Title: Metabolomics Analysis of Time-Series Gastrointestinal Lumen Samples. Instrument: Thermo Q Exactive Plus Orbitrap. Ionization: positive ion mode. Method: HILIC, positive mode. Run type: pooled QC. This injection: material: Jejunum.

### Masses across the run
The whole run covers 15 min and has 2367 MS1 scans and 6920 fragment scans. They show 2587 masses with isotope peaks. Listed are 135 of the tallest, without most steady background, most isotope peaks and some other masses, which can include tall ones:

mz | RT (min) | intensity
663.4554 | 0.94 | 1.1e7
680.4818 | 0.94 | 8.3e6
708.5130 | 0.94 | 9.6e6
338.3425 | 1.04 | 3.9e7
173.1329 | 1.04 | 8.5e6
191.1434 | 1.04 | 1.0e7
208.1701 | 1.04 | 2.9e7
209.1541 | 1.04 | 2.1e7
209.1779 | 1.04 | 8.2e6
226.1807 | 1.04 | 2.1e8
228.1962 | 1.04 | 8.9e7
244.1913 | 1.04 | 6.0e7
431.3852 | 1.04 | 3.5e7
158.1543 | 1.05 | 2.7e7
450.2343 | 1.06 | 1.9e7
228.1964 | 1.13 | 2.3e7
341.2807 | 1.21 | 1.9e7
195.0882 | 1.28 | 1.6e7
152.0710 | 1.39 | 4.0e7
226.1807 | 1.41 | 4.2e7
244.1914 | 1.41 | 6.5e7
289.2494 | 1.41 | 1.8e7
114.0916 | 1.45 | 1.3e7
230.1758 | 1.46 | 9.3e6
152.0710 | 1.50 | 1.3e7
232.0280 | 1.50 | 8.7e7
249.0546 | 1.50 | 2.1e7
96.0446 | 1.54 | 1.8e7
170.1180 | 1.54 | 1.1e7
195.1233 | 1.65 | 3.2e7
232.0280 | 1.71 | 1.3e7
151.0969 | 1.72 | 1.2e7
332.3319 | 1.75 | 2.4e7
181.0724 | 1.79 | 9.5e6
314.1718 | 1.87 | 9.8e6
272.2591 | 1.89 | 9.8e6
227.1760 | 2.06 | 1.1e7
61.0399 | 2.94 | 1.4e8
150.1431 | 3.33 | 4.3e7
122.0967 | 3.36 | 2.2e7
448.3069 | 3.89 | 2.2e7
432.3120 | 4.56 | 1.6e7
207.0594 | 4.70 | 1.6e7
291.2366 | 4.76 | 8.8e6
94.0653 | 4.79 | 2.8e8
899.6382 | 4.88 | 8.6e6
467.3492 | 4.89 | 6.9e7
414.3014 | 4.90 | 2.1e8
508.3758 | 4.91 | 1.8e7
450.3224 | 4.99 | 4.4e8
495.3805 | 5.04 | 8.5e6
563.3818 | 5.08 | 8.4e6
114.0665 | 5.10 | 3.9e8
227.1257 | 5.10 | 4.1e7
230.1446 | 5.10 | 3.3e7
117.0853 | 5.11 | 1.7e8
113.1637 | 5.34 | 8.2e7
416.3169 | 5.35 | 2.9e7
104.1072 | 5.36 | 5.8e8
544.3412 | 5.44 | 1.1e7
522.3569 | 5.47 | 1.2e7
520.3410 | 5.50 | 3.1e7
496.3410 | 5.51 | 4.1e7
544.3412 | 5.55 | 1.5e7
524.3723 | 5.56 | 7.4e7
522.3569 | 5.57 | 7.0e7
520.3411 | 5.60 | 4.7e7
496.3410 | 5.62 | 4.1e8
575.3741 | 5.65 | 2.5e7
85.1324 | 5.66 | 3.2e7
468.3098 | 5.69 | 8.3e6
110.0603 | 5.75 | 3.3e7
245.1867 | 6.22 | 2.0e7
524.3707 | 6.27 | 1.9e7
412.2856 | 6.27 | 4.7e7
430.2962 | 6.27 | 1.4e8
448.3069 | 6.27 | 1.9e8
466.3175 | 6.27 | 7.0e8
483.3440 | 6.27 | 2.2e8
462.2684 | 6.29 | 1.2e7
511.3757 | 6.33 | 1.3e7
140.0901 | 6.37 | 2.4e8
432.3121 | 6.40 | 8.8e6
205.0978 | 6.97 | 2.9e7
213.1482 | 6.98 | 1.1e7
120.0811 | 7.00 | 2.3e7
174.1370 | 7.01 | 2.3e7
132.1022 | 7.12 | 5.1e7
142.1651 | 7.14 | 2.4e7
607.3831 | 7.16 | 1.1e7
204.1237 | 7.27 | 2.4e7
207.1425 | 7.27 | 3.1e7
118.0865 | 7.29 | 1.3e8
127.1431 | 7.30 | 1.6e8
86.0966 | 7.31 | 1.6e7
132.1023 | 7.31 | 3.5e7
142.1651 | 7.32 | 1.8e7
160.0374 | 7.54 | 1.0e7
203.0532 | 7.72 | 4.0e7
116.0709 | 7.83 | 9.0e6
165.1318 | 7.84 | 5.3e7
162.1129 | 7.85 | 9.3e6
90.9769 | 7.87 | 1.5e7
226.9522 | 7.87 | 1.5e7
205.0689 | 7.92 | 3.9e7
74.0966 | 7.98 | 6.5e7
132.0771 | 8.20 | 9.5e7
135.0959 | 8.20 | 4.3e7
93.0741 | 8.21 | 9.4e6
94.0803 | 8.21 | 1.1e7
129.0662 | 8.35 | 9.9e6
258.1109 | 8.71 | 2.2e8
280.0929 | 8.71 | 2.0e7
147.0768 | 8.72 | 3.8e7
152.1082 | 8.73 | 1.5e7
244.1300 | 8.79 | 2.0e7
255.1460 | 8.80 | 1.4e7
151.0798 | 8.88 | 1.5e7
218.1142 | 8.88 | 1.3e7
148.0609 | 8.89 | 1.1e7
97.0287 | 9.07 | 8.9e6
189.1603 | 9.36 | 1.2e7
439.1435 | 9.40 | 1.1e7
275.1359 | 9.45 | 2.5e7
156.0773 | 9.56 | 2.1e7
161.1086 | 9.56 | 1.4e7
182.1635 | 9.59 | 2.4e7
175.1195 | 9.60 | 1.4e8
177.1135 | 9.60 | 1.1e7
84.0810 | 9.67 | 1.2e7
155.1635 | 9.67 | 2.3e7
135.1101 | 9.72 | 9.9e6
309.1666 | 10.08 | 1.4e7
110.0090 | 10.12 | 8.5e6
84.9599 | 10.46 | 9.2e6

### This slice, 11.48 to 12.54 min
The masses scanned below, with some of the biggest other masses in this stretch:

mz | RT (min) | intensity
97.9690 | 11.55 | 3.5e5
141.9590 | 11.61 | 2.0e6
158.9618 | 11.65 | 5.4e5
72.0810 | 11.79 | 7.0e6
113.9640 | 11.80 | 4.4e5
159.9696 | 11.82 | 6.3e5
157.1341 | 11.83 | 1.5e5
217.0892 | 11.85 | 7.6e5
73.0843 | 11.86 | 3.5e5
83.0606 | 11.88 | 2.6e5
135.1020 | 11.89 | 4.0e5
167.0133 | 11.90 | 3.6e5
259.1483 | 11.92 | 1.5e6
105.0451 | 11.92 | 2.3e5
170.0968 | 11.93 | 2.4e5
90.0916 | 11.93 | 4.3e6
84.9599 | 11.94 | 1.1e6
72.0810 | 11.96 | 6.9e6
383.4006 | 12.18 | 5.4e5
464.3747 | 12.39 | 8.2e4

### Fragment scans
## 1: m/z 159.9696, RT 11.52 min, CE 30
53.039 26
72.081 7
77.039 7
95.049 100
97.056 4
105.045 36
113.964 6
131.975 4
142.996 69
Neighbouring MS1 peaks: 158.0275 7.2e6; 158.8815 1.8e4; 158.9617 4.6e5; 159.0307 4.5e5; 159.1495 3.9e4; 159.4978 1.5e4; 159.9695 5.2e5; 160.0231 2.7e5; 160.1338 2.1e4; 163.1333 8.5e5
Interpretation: No formula scored well. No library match.

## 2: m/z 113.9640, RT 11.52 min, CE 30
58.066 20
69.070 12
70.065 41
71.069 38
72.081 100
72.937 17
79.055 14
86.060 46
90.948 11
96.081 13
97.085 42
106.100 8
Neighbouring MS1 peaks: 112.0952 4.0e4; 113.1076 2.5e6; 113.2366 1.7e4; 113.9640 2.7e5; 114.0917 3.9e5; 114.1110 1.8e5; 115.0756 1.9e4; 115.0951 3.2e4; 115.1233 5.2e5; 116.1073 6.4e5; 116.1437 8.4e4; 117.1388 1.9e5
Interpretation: No formula scored well. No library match. The spectrum may be mixed.

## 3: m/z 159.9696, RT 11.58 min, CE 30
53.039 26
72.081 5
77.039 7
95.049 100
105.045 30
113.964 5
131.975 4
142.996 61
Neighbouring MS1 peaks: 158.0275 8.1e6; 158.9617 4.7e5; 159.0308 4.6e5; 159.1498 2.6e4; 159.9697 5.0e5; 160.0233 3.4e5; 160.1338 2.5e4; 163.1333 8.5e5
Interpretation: No formula scored well. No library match.

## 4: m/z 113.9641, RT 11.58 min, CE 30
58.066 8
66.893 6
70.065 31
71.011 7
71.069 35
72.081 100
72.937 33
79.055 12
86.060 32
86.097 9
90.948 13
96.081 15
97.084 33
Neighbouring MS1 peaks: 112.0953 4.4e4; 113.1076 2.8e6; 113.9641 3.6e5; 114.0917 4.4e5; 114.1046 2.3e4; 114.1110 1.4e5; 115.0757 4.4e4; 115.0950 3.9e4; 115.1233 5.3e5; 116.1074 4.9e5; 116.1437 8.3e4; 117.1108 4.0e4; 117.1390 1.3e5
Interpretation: No formula scored well. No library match. The spectrum may be mixed.

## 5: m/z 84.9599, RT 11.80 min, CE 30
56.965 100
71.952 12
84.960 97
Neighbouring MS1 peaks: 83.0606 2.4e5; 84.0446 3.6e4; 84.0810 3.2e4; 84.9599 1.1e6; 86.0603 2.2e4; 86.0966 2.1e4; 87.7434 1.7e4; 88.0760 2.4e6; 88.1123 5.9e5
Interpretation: Reads as inorganic or metal-containing ion. A better scan would help confirm this.

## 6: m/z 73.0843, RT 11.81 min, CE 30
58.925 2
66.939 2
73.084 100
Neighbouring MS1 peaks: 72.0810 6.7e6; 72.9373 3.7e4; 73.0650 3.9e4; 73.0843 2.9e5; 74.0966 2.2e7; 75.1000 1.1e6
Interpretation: The ion is C4H10N+. What was isolated is the M+1 isotope of that ion.

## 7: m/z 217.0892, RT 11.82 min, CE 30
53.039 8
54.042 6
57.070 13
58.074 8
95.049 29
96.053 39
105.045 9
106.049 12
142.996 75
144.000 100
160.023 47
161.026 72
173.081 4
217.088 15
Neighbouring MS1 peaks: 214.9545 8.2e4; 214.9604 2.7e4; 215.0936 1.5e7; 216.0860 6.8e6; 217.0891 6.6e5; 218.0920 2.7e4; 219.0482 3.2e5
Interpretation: Likely magnesium adduct ion: MgC4H16N3O4Na+.

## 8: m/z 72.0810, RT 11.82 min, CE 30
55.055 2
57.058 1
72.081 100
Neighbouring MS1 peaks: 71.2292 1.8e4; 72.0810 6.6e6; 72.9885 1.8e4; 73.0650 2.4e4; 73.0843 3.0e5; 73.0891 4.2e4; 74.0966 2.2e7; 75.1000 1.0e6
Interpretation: The ion is C4H10N+.
Annotated peaks:
  55.055 = C4H7+
  72.081 = C4H10N+ precursor

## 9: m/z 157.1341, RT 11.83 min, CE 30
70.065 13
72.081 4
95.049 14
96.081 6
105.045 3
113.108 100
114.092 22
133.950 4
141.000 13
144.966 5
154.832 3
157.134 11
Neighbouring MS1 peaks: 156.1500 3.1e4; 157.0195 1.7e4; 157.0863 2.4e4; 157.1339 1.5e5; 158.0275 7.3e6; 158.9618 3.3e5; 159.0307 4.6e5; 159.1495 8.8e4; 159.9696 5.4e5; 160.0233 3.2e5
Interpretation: C8H17N2O+; most likely C8H16N2O as [M+H]+. No structure assigned.
Annotated peaks:
  70.065 = C4H8N+
  96.081 = C6H10N+
  113.108 = C6H13N2+
  114.092 = C6H12NO+
  157.134 = C8H17N2O+ precursor

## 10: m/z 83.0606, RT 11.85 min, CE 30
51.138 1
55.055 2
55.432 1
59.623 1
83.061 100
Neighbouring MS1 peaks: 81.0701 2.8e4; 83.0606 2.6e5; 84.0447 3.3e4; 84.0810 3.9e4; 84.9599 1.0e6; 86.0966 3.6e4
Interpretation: The ion is C4H7N2+. A better scan would help confirm this.

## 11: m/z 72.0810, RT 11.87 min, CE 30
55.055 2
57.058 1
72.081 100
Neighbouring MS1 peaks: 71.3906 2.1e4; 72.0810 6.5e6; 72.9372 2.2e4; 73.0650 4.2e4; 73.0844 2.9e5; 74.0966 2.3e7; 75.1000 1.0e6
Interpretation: C4H10N+; most likely C4H9N as [M+H]+. No structure assigned.
Annotated peaks:
  55.055 = C4H7+
  72.081 = C4H10N+ precursor
Candidates, with the chance of each:
  Pyrrolidine, C1CCNC1 as [M+H]+ (0.25)
  1-amino-2-methylpropan-2-ol, CC(C)(O)CN as [M+H-H2O]+ (0.05)
  other (0.70)

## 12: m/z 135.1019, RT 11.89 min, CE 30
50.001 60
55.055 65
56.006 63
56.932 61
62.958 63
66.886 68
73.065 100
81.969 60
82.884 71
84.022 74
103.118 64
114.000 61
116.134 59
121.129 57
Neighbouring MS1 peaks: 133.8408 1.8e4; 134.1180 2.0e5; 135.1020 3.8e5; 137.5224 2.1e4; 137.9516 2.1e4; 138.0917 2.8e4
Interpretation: C6H15O3+; most likely C6H14O3 as [M+H]+. No structure assigned. Some main peaks are unassigned, so the spectrum may be mixed.

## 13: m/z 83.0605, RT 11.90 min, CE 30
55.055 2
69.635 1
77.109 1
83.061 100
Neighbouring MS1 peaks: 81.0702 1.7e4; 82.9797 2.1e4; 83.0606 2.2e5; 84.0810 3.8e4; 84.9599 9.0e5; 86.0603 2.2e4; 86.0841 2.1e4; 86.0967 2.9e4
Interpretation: The ion is C4H7N2+. A better scan would help confirm this.

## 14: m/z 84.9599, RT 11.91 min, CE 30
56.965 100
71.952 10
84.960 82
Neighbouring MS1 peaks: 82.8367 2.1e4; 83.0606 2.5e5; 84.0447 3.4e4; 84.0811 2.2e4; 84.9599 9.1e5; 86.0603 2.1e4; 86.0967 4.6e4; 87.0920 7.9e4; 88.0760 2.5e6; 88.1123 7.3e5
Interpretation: Reads as inorganic or metal-containing ion. A better scan would help confirm this.

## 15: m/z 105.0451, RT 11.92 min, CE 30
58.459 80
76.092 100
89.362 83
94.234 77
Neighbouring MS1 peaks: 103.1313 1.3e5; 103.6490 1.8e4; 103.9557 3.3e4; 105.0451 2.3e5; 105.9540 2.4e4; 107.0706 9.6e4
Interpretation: Ion formula probably C6H5N2+. Possibly formed in the source. Some main peaks are unassigned, so the spectrum may be mixed.

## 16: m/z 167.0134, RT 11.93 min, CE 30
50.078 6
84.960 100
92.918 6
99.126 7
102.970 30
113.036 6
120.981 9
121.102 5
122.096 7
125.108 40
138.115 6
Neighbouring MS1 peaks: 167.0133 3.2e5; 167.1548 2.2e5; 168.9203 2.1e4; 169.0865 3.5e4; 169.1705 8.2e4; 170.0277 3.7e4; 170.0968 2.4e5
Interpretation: Reads as inorganic or metal-containing ion.

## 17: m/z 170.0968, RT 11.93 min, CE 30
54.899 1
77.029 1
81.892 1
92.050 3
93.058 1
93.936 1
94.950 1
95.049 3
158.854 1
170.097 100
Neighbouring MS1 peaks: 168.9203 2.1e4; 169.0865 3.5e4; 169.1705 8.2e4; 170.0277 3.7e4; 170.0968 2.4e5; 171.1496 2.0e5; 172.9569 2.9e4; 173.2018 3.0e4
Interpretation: Ion formula probably C12H12N+.

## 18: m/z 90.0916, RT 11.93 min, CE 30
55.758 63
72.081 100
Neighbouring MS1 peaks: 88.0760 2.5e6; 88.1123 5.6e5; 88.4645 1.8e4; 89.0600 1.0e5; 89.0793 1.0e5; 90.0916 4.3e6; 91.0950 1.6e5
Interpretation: [M+H]+ of C4H11NO, probably Dimethylethanolamine, CN(C)CCO. A better scan would help confirm this.
Annotated peaks:
  72.081 = C4H10N+
Candidates for C4H11NO [M+H]+, with the chance of each:
  Dimethylethanolamine, CN(C)CCO (0.75)
  other (0.25)

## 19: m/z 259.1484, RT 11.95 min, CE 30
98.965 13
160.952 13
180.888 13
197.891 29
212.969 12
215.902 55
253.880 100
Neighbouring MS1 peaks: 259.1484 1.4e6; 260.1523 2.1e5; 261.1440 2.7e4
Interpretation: Reads as inorganic or metal-containing ion. A better scan would help confirm this.

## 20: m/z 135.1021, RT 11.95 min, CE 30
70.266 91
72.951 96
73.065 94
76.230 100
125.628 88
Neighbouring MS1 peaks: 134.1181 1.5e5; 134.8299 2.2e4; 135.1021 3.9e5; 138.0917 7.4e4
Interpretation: The ion is C6H15O3+. A better scan would help confirm this. Some main peaks are unassigned, so the spectrum may be mixed.

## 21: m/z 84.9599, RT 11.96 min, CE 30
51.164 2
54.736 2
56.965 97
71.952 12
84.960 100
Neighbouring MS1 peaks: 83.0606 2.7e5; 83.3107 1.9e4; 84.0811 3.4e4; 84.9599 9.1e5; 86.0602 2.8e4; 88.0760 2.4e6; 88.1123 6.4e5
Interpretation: Reads as inorganic or metal-containing ion. A better scan would help confirm this.

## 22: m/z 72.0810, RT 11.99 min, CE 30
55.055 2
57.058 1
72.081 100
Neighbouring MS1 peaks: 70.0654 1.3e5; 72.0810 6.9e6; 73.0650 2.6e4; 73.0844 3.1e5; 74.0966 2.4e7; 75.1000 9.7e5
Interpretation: C4H10N+; most likely C4H9N as [M+H]+. No structure assigned.
Annotated peaks:
  55.055 = C4H7+
  72.081 = C4H10N+ precursor
Candidates, with the chance of each:
  Pyrrolidine, C1CCNC1 as [M+H]+ (0.25)
  1-amino-2-methylpropan-2-ol, CC(C)(O)CN as [M+H-H2O]+ (0.05)
  other (0.70)

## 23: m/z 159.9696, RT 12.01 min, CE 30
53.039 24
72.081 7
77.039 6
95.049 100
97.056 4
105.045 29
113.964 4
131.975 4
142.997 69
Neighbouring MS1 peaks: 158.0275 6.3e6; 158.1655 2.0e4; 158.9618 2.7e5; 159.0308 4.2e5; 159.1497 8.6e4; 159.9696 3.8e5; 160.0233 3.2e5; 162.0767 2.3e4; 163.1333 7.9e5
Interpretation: No formula scored well. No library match.

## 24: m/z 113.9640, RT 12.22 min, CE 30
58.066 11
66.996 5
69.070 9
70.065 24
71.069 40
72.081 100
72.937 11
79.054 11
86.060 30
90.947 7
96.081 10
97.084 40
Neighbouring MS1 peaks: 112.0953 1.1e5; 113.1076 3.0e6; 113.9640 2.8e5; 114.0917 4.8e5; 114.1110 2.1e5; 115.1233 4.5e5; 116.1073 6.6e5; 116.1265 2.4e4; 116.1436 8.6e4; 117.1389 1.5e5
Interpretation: No formula scored well. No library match. The spectrum may be mixed.

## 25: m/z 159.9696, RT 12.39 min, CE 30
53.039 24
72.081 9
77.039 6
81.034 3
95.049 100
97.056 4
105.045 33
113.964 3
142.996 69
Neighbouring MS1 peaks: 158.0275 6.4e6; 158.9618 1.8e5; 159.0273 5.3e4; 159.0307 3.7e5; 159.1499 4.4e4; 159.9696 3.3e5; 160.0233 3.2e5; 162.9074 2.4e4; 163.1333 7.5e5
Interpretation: No formula scored well. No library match.

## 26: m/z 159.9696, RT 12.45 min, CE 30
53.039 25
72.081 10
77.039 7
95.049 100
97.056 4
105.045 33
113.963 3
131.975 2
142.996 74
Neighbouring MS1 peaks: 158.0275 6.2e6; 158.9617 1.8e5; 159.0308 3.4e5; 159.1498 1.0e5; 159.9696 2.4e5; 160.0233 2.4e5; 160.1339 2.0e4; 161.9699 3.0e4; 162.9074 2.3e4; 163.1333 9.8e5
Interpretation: No formula scored well. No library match. The spectrum may be mixed.

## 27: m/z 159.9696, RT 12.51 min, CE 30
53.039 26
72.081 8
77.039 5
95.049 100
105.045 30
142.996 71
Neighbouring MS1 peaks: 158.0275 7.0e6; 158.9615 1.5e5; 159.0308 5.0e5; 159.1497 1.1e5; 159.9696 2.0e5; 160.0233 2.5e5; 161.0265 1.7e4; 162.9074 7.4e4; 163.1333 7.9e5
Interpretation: No formula scored well. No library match. The spectrum may be mixed.

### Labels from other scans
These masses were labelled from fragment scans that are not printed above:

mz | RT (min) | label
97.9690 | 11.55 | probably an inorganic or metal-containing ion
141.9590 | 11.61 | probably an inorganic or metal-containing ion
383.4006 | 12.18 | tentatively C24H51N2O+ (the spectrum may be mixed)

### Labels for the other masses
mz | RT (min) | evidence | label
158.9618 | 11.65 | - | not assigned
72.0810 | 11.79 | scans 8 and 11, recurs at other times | probably C4H9N [M+H]+ (perhaps background, or a peak's tail)
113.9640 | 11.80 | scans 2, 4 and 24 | not assigned
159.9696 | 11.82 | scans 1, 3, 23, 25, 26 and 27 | not assigned
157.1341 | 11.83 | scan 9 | probably C8H16N2O [M+H]+
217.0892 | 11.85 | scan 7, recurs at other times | probably a magnesium adduct ion (perhaps background, or a peak's tail)
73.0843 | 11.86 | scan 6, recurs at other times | perhaps an isotope peak of C4H10N+ (perhaps background, or a peak's tail)
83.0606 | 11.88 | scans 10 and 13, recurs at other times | probably C4H7N2+ (perhaps background, or a peak's tail)
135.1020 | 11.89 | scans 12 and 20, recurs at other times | probably C6H14O3 [M+H]+ (the spectrum may be mixed) (perhaps background, or a peak's tail)
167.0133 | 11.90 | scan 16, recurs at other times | probably an inorganic or metal-containing ion (perhaps background, or a peak's tail)
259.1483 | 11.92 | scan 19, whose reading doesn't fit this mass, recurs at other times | not assigned (perhaps background, or a peak's tail)
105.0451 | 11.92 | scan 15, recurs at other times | tentatively C6H5N2+ (the spectrum may be mixed) (perhaps background, or a peak's tail)
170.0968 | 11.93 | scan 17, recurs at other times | tentatively C12H12N+ (perhaps background, or a peak's tail)
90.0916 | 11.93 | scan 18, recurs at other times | likely Dimethylethanolamine, C4H11NO [M+H]+ (perhaps background, or a peak's tail)
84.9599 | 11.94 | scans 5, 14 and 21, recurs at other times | probably an inorganic or metal-containing ion (perhaps background, or a peak's tail)
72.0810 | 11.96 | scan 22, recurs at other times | probably C4H9N [M+H]+ (perhaps background, or a peak's tail)
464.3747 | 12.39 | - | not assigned